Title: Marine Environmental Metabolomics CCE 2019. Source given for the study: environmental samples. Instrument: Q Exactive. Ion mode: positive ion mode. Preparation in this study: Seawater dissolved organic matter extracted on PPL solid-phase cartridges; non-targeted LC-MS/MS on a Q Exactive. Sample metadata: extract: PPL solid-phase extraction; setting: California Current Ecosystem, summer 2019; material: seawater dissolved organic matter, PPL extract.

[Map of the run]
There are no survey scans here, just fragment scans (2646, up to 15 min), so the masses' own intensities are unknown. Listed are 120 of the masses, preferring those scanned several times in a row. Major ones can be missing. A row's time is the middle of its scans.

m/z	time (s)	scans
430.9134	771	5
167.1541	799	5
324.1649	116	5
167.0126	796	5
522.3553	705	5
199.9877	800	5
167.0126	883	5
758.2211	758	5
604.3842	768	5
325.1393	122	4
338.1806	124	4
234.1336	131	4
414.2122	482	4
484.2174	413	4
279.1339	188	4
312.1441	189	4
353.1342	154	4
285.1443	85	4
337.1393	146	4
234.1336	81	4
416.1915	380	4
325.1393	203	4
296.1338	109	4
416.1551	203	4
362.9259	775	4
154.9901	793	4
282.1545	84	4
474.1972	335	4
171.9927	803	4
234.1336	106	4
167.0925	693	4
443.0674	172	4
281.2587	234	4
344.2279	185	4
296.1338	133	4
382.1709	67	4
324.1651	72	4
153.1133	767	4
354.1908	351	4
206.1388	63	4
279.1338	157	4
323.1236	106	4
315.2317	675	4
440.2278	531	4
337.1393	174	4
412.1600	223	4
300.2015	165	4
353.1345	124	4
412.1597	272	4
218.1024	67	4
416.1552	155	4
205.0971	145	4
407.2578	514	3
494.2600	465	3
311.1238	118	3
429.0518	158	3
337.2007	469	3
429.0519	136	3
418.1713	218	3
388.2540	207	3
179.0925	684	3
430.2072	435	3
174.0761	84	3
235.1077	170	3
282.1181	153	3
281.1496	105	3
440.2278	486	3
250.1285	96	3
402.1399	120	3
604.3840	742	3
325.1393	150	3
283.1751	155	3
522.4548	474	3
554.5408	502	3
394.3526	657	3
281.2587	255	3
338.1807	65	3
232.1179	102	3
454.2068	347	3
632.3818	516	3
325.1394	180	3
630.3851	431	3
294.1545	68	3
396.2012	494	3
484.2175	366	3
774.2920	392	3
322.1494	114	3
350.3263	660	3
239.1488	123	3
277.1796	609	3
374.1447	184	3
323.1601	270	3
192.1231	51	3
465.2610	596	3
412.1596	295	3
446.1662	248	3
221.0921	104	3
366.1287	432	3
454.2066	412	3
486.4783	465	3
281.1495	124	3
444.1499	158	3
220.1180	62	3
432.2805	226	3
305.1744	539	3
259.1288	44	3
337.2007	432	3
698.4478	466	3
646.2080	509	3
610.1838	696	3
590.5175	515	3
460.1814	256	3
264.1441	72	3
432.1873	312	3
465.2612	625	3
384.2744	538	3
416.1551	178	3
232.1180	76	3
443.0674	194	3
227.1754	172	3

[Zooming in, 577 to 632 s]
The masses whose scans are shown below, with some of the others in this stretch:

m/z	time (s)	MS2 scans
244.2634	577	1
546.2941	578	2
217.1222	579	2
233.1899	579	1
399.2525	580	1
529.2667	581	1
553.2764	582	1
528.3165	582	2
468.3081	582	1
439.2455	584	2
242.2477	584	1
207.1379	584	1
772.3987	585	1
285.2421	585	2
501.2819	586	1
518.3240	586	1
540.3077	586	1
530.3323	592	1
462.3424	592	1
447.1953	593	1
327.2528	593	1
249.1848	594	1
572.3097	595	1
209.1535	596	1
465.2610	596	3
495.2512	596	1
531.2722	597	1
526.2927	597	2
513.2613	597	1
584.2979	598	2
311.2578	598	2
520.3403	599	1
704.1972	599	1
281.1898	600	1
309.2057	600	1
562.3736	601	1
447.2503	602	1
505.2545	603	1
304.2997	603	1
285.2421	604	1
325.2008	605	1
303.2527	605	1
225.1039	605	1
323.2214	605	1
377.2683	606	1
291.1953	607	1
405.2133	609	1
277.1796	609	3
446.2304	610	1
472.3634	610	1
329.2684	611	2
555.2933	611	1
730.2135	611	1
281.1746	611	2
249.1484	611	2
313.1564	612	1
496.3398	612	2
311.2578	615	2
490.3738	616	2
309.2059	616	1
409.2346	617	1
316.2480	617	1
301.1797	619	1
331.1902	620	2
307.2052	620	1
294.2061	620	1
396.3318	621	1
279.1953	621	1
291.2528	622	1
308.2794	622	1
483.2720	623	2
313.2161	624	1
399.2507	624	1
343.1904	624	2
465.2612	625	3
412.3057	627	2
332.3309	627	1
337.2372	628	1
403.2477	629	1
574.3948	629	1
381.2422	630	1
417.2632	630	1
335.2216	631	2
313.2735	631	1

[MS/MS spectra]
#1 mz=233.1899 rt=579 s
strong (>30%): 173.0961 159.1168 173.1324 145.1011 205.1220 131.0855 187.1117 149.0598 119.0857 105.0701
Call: The ion is C16H25O+.
Assigned peaks:
173.1324 C13H17+ loss of C3H8O
159.1168 C12H15+ loss of C4H10O
145.1011 C11H13+ loss of C5H12O
131.0855 C10H11+
119.0857 C9H11+
105.0701 C8H9+

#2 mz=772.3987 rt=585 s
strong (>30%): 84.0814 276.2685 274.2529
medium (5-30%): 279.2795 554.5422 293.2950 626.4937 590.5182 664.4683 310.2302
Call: By mass alone: 84.0814 C5H10N+. No confident formula. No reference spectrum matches.

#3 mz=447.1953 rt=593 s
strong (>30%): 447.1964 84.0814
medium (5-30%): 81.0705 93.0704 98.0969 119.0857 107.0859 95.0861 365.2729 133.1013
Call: By mass alone: 133.1013 C10H13+, 119.0857 C9H11+, 107.0859 C8H11+, 98.0969 C6H12N+, 95.0861 C7H11+, 93.0704 C7H9+, 84.0814 C5H10N+, 81.0705 C6H9+. Tentative formulas, best first: C23H31N2O5S+ 0.14. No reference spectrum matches.

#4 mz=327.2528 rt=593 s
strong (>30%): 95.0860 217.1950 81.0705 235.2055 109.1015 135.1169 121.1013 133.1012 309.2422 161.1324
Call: Tentatively the lipid MG 16:2 (C19H34O4, [M+H]+).
Assigned peaks:
309.2422 C19H33O3+ loss of H2O
235.2055 C16H27O+ loss of C3H8O3
217.1950 C16H25+
161.1324 C12H17+
135.1169 C10H15+
133.1012 C10H13+
121.1013 C9H13+
109.1015 C8H13+
95.0860 C7H11+
81.0705 C6H9+

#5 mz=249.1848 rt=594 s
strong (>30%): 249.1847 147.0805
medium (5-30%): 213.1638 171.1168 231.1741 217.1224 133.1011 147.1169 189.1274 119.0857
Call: Precursor loses H2O to 231.1741, 2 H2O to 213.1638. By mass alone: 147.1169 C11H15+, 147.0805 C10H11O+, 133.1011 C10H13+, 119.0857 C9H11+. No confident formula. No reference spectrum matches.

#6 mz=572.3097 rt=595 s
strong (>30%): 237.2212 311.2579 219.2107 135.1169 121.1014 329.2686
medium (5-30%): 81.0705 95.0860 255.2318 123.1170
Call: Probably SQMG 16:1, C25H46O11S, as [M+NH4]+.
Assigned peaks:
329.2686 C19H37O4+
311.2579 C19H35O3+
255.2318 C16H31O2+
237.2212 C16H29O+
219.2107 C16H27+
135.1169 C10H15+
123.1170 C9H15+
121.1014 C9H13+
95.0860 C7H11+
81.0705 C6H9+

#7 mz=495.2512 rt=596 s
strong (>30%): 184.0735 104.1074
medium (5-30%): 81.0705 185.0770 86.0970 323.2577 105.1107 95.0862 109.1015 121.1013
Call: By mass alone: 121.1013 C9H13+, 109.1015 C8H13+, 104.1074 C5H14NO+, 95.0862 C7H11+, 86.0970 C5H12N+, 81.0705 C6H9+. No confident formula. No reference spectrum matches.

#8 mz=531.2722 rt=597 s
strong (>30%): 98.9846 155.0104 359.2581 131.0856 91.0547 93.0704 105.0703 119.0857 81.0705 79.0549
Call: Tentatively the lipid LPG 20:5 (C26H43O9P, [M+H]+).
Assigned peaks:
359.2581 C23H35O3+
155.0104 C3H8O5P+
131.0856 C10H11+
119.0857 C9H11+
105.0703 C8H9+
98.9846 H4O4P+
93.0704 C7H9+
91.0547 C7H7+
81.0705 C6H9+
79.0549 C6H7+

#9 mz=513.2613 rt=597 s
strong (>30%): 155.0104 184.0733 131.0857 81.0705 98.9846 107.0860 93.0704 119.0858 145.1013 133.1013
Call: By mass alone: 145.1013 C11H13+, 133.1013 C10H13+, 131.0857 C10H11+, 119.0858 C9H11+, 107.0860 C8H11+, 93.0704 C7H9+, 81.0705 C6H9+. Tentative formulas, best first: C26H42O8P+ 0.42. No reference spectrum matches.

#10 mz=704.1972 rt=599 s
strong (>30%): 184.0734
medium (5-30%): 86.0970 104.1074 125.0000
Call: By mass alone: 104.1074 C5H14NO+, 86.0970 C5H12N+. No confident formula. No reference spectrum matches.

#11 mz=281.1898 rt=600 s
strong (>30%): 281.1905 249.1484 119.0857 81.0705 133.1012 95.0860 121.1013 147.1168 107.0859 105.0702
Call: The ion is C20H25O+.
Assigned peaks:
281.1905 C20H25O+ precursor
147.1168 C11H15+
133.1012 C10H13+
121.1013 C9H13+
119.0857 C9H11+
107.0859 C8H11+
105.0702 C8H9+
95.0860 C7H11+
81.0705 C6H9+

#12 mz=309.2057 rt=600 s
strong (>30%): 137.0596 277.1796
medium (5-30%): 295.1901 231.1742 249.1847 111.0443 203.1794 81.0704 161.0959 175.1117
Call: Ion C18H29O4+, likely [M+H]+ of C18H28O4; structure open.
Assigned peaks:
295.1901 C17H27O4+ loss of CH2
277.1796 C17H25O3+ loss of CH4O
249.1847 C16H25O2+ loss of C2H4O2
231.1742 C16H23O+ loss of C2H6O3
203.1794 C15H23+
175.1117 C12H15O+
161.0959 C11H13O+
137.0596 C8H9O2+
111.0443 C6H7O2+
81.0704 C6H9+

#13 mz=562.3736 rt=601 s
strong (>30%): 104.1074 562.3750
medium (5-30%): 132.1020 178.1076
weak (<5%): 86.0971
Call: [M+H]+ of C32H51NO7; a weak lead is LDGCC 22:6, CCC=CCC=CCC=CCC=CCC=CCC=CCCC(=O)OCC(O)COC(OCC[N+](C)(C)C)C(=O)[O-] or something close to it.
Assigned peaks:
562.3750 C32H52NO7+ precursor
178.1076 C7H16NO4+
132.1020 C6H14NO2+
104.1074 C5H14NO+
86.0971 C5H12N+

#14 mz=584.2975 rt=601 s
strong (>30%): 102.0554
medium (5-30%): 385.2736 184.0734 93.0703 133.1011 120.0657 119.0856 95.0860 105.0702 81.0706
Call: Tentative composition C29H47NO9P+. This scan alone may not settle the call.
Assigned peaks:
385.2736 C25H37O3+
184.0734 C5H15NO4P+
133.1011 C10H13+
120.0657 C4H10NO3+
119.0856 C9H11+
105.0702 C8H9+
102.0554 C4H8NO2+
95.0860 C7H11+
93.0703 C7H9+
81.0706 C6H9+

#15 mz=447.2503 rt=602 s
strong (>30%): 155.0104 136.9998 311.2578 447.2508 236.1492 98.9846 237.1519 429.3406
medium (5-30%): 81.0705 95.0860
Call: Tentative composition C22H40O7P+. Class: Glycerophospholipids.
Assigned peaks:
447.2508 C22H40O7P+ precursor
311.2578 C19H35O3+
155.0104 C3H8O5P+
136.9998 C3H6O4P+
98.9846 H4O4P+
95.0860 C7H11+
81.0705 C6H9+

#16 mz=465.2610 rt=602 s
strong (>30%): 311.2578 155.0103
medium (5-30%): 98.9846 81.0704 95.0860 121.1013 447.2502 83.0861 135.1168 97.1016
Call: Tentative composition C22H42O8P+.
Assigned peaks:
311.2578 C19H35O3+
155.0103 C3H8O5P+
135.1168 C10H15+
121.1013 C9H13+
98.9846 H4O4P+
97.1016 C7H13+
95.0860 C7H11+
83.0861 C6H11+
81.0704 C6H9+

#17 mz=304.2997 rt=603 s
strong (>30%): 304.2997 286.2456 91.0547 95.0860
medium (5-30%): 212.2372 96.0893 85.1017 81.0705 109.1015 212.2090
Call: The ion is C21H38N+.
Assigned peaks:
304.2997 C21H38N+ precursor
212.2372 C14H30N+ loss of C7H8
109.1015 C8H13+
95.0860 C7H11+
91.0547 C7H7+
85.1017 C6H13+
81.0705 C6H9+

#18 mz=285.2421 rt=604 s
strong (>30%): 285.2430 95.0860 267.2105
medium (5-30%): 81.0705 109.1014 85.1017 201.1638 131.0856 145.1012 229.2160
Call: The ion is C17H33O3+. This scan alone may not settle the call.
Assigned peaks:
285.2430 C17H33O3+ precursor
229.2160 C14H29O2+ loss of C3H4O
201.1638 C15H21+
145.1012 C11H13+
131.0856 C10H11+
109.1014 C8H13+
95.0860 C7H11+
85.1017 C6H13+
81.0705 C6H9+

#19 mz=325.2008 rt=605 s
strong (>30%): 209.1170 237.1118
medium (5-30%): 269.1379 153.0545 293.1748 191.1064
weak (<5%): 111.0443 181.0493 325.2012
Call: Ion C18H29O5+, likely [M+H]+ of C18H28O5; structure open.
Assigned peaks:
325.2012 C18H29O5+ precursor
293.1748 C17H25O4+ loss of CH4O
237.1118 C13H17O4+ loss of C5H12O
209.1170 C12H17O3+
191.1064 C12H15O2+
181.0493 C9H9O4+
153.0545 C8H9O3+
111.0443 C6H7O2+

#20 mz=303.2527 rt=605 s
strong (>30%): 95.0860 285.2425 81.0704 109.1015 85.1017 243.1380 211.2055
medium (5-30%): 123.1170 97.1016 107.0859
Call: Tentatively the lipid MG 14:0 (C17H34O4, [M+H]+).
Assigned peaks:
285.2425 C17H33O3+ loss of H2O
211.2055 C14H27O+ loss of C3H8O3
123.1170 C9H15+
109.1015 C8H13+
107.0859 C8H11+
97.1016 C7H13+
95.0860 C7H11+
85.1017 C6H13+
81.0704 C6H9+

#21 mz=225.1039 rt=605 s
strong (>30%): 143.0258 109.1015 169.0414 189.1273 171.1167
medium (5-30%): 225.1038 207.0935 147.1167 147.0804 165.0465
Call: Ion C13H18ClO+, likely [M+H]+ of C13H17ClO; structure open.
Assigned peaks:
225.1038 C13H18ClO+ precursor
207.0935 C13H16Cl+ loss of H2O
189.1273 C13H17O+ loss of HCl
171.1167 C13H15+
169.0414 C9H10ClO+ loss of C4H8
165.0465 C10H10Cl+ loss of C3H8O
147.1167 C11H15+ loss of C2H3ClO
147.0804 C10H11O+ loss of C3H7Cl
143.0258 C7H8ClO+ loss of C6H10
109.1015 C8H13+

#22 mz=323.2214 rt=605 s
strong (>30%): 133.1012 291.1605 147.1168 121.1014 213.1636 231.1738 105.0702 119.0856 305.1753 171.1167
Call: Tentatively the lipid MG 16:4 (C19H30O4, [M+H]+).
Assigned peaks:
213.1636 C16H21+
171.1167 C13H15+
147.1168 C11H15+
133.1012 C10H13+
121.1014 C9H13+
119.0856 C9H11+
105.0702 C8H9+

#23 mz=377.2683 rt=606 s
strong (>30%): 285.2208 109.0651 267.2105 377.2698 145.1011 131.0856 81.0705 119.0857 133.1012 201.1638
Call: The ion is C23H37O4+.
Assigned peaks:
377.2698 C23H37O4+ precursor
267.2105 C20H27+
201.1638 C15H21+
145.1011 C11H13+
133.1012 C10H13+
131.0856 C10H11+
119.0857 C9H11+
109.0651 C7H9O+
81.0705 C6H9+

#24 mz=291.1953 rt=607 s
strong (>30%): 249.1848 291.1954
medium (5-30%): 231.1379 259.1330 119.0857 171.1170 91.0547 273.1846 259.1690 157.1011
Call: The ion is C18H27O3+. This scan alone may not settle the call.
Assigned peaks:
291.1954 C18H27O3+ precursor
273.1846 C18H25O2+ loss of H2O
259.1690 C17H23O2+ loss of CH4O
249.1848 C16H25O2+ loss of C2H2O
231.1379 C15H19O2+ loss of C3H8O
171.1170 C13H15+
157.1011 C12H13+
119.0857 C9H11+
91.0547 C7H7+

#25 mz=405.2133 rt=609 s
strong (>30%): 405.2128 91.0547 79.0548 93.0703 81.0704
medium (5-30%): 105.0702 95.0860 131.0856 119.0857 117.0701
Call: By mass alone: 131.0856 C10H11+, 119.0857 C9H11+, 117.0701 C9H9+, 105.0702 C8H9+, 95.0860 C7H11+, 93.0703 C7H9+, 91.0547 C7H7+, 81.0704 C6H9+, 79.0548 C6H7+. Tentative formulas, best first: C20H29N4O5+ 0.44. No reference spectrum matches.

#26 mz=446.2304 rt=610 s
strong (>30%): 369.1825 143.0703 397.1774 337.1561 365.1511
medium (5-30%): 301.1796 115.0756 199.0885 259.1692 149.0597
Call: Tentative formulas, best first: C21H37NO7P+ 0.63. The first would be C21H36NO7P as [M+H]+. If C21H37NO7P+: assigned product ions: 397.1774 C20H30O6P+, 369.1825 C19H30O5P+, 365.1511 C19H26O5P+, 337.1561 C18H26O4P+, 301.1796 C19H25O3+, 259.1692 C17H23O2+, 149.0597 C9H9O2+, 143.0703 C7H11O3+, 115.0756 C6H11O2+. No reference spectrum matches.

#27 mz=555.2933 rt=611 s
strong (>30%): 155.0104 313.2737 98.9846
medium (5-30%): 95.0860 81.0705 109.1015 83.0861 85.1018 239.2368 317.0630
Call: Probably LPI 16:0, C25H49O12P, as [M+H-H2O]+.
Assigned peaks:
317.0630 C9H18O10P+
313.2737 C19H37O3+
239.2368 C16H31O+
155.0104 C3H8O5P+
109.1015 C8H13+
98.9846 H4O4P+
95.0860 C7H11+
85.1018 C6H13+
83.0861 C6H11+
81.0705 C6H9+

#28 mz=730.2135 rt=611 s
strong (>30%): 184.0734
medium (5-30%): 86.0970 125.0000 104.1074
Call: By mass alone: 104.1074 C5H14NO+, 86.0970 C5H12N+. No confident formula. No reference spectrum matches.

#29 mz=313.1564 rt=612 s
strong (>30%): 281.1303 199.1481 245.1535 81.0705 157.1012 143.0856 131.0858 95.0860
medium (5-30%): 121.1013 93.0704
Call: Precursor loses CH4O to 281.1303. Tentative formulas, best first: C16H26O4P+ 0.59; C17H26ClO3+ 0.11. The first would be C16H25O4P as [M+H]+. If C16H26O4P+: assigned product ions: 281.1303 C15H22O3P+, 199.1481 C15H19+, 157.1012 C12H13+, 143.0856 C11H11+, 131.0858 C10H11+, 121.1013 C9H13+, 95.0860 C7H11+, 93.0704 C7H9+, 81.0705 C6H9+. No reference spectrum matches.

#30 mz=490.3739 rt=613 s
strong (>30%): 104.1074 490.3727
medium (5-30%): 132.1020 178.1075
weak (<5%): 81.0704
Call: [M+H]+ of C26H51NO7; probably LDGCC 16:0, CCCCCCCCCCCCCCCC(=O)OCC(O)COC(OCC[N+](C)(C)C)C(=O)[O-] or a near isomer.
Assigned peaks:
490.3727 C26H52NO7+ precursor
178.1075 C7H16NO4+
132.1020 C6H14NO2+
104.1074 C5H14NO+
81.0704 C6H9+

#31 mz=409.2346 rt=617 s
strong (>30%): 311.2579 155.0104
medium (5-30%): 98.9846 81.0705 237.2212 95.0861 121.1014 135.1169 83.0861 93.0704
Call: Tentatively the lipid LPA 16:1 (C19H37O7P, [M+H]+).
Assigned peaks:
311.2579 C19H35O3+ loss of H3PO4
237.2212 C16H29O+
155.0104 C3H8O5P+
135.1169 C10H15+
121.1014 C9H13+
98.9846 H4O4P+
95.0861 C7H11+
93.0704 C7H9+
83.0861 C6H11+
81.0705 C6H9+

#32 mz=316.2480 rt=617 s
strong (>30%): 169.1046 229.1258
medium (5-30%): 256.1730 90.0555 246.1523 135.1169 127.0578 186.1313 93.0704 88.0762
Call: The ion is C17H34NO4+. This scan alone may not settle the call. Some main peaks are unassigned, so the spectrum may be mixed.

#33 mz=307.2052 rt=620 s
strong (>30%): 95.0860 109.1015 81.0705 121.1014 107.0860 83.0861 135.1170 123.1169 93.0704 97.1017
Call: The ion is C22H27O+. This scan alone may not settle the call.
Assigned peaks:
135.1170 C10H15+
123.1169 C9H15+
121.1014 C9H13+
109.1015 C8H13+
107.0860 C8H11+
97.1017 C7H13+
95.0860 C7H11+
93.0704 C7H9+
83.0861 C6H11+
81.0705 C6H9+

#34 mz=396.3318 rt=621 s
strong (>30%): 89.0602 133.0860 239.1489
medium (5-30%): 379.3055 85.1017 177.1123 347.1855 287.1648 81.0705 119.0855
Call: Ion C20H46NO6+, likely [M+NH4]+ of C20H42O6; structure open. Class: Organooxygen compounds.
Assigned peaks:
379.3055 C20H43O6+ loss of NH3
239.1489 C10H23O6+
177.1123 C8H17O4+
133.0860 C6H13O3+
119.0855 C9H11+
89.0602 C4H9O2+
85.1017 C6H13+
81.0705 C6H9+
Candidates for C20H42O6 [M+NH4]+, with the chance of each:
2-[2-[2-[2-(2-decoxyethoxy)ethoxy]ethoxy]ethoxy]ethanol, CCCCCCCCCCOCCOCCOCCOCCOCCO (0.52)
CCCCC(C)CCCCOCCOCCOCCOCCOCCO (0.06)
CCCCCCC(C)CCOCCOCCOCCOCCOCCO (0.05)
CC(C)CCCCCCCOCCOCCOCCOCCOCCO (0.04)
CCCCCC(C)CCCOCCOCCOCCOCCOCCO (0.04)
none of these (0.29)

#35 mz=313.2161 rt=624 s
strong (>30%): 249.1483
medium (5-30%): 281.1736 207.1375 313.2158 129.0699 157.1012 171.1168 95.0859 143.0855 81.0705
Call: Tentative composition C21H29O2+.
Assigned peaks:
313.2158 C21H29O2+ precursor
207.1375 C13H19O2+
171.1168 C13H15+
157.1012 C12H13+
143.0855 C11H11+
129.0699 C10H9+
95.0859 C7H11+
81.0705 C6H9+

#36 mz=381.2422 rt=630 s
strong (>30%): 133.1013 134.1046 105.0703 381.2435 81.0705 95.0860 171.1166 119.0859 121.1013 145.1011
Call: Tentative composition C25H33O3+.
Assigned peaks:
381.2435 C25H33O3+ precursor
171.1166 C13H15+
145.1011 C11H13+
133.1013 C10H13+
121.1013 C9H13+
119.0859 C9H11+
105.0703 C8H9+
95.0860 C7H11+
81.0705 C6H9+

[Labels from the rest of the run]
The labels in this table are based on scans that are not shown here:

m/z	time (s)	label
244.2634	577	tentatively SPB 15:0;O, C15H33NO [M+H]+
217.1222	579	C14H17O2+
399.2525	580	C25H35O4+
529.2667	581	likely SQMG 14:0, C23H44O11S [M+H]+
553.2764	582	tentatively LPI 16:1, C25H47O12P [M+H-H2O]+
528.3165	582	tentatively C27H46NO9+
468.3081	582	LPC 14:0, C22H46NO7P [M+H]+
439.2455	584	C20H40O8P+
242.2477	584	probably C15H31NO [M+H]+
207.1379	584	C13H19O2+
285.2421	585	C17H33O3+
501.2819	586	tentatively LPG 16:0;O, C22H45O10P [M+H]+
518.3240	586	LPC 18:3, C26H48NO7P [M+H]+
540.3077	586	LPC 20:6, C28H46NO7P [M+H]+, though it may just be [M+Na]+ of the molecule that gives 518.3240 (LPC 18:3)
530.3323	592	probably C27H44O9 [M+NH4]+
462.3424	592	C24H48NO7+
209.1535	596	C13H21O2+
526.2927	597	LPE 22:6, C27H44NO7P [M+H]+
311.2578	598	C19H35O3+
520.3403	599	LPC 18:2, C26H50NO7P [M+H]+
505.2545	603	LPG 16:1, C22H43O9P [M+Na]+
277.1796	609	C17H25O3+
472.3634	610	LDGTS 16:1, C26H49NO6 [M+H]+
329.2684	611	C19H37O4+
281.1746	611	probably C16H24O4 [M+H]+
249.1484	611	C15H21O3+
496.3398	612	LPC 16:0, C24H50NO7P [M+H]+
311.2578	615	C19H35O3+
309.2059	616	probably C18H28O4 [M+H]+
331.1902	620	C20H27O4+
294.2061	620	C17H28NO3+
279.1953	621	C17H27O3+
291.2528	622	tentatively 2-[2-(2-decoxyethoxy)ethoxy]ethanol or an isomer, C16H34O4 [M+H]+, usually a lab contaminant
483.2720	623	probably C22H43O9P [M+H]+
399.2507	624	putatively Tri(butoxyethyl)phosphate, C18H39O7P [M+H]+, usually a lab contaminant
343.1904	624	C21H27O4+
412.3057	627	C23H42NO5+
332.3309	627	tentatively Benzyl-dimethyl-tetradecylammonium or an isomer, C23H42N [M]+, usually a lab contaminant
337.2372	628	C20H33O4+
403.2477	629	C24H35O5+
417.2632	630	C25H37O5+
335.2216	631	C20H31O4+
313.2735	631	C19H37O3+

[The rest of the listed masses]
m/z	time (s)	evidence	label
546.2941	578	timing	probably [M+NH4]+ of the molecule that gives 529.2667 (likely SQMG 14:0)
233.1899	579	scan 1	C16H25O+
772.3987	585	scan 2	unlabelled
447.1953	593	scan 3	unlabelled
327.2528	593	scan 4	tentatively MG 16:2, C19H34O4 [M+H]+
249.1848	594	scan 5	unlabelled
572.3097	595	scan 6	likely SQMG 16:1, C25H46O11S [M+NH4]+
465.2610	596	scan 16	tentatively C22H42O8P+
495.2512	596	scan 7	unlabelled
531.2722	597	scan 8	tentatively LPG 20:5, C26H43O9P [M+H]+
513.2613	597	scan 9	unlabelled
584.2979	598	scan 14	tentatively C29H47NO9P+
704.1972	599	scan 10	unlabelled
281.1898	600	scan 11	C20H25O+
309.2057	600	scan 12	probably C18H28O4 [M+H]+
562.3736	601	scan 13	tentatively LDGCC 22:6 or an isomer, C32H51NO7 [M+H]+
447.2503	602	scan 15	tentatively C22H40O7P+
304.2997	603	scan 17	C21H38N+
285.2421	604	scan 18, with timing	probably [M+H-H2O]+ of the molecule that gives 303.2527 (tentatively MG 14:0)
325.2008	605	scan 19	probably C18H28O5 [M+H]+
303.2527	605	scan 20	tentatively MG 14:0, C17H34O4 [M+H]+
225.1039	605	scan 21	probably C13H17ClO [M+H]+
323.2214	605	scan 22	tentatively MG 16:4, C19H30O4 [M+H]+
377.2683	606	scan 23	C23H37O4+
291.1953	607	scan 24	probably C18H27O3+
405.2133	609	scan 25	unlabelled
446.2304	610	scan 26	unlabelled
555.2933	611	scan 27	likely LPI 16:0, C25H49O12P [M+H-H2O]+
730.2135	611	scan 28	unlabelled
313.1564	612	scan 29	unlabelled
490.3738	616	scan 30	likely LDGCC 16:0 or an isomer, C26H51NO7 [M+H]+
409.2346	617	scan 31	tentatively LPA 16:1, C19H37O7P [M+H]+
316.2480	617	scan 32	probably C17H34NO4+ (the spectrum may be mixed)
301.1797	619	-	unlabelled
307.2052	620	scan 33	probably C22H27O+
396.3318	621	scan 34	probably C20H42O6 [M+NH4]+
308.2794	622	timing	probably [M+NH4]+ of the molecule that gives 291.2528 (tentatively 2-[2-(2-decoxyethoxy)ethoxy]ethanol or an isomer), usually a lab contaminant
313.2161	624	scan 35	tentatively C21H29O2+
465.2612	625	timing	probably [M+H-H2O]+ of the molecule that gives 483.2720 (C22H43O9P)
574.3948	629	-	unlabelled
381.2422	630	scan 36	tentatively C25H33O3+

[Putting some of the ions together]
- At 581 s, 2 masses probably come from one molecule, likely SQMG 14:0 (C23H44O11S): 529.2667 [M+H]+ and 546.2941 [M+NH4]+.
- At 605 s, 2 masses probably come from one molecule, tentatively MG 14:0 (C17H34O4): 303.2527 [M+H]+ and 285.2421 [M+H-H2O]+.
- At 622 s, 2 masses probably come from one molecule, tentatively 2-[2-(2-decoxyethoxy)ethoxy]ethanol or an isomer (C16H34O4), usually a lab contaminant: 291.2528 [M+H]+ and 308.2794 [M+NH4]+.
- At 623 s, 2 masses probably come from one molecule, C22H43O9P: 483.2720 [M+H]+ and 465.2612 [M+H-H2O]+.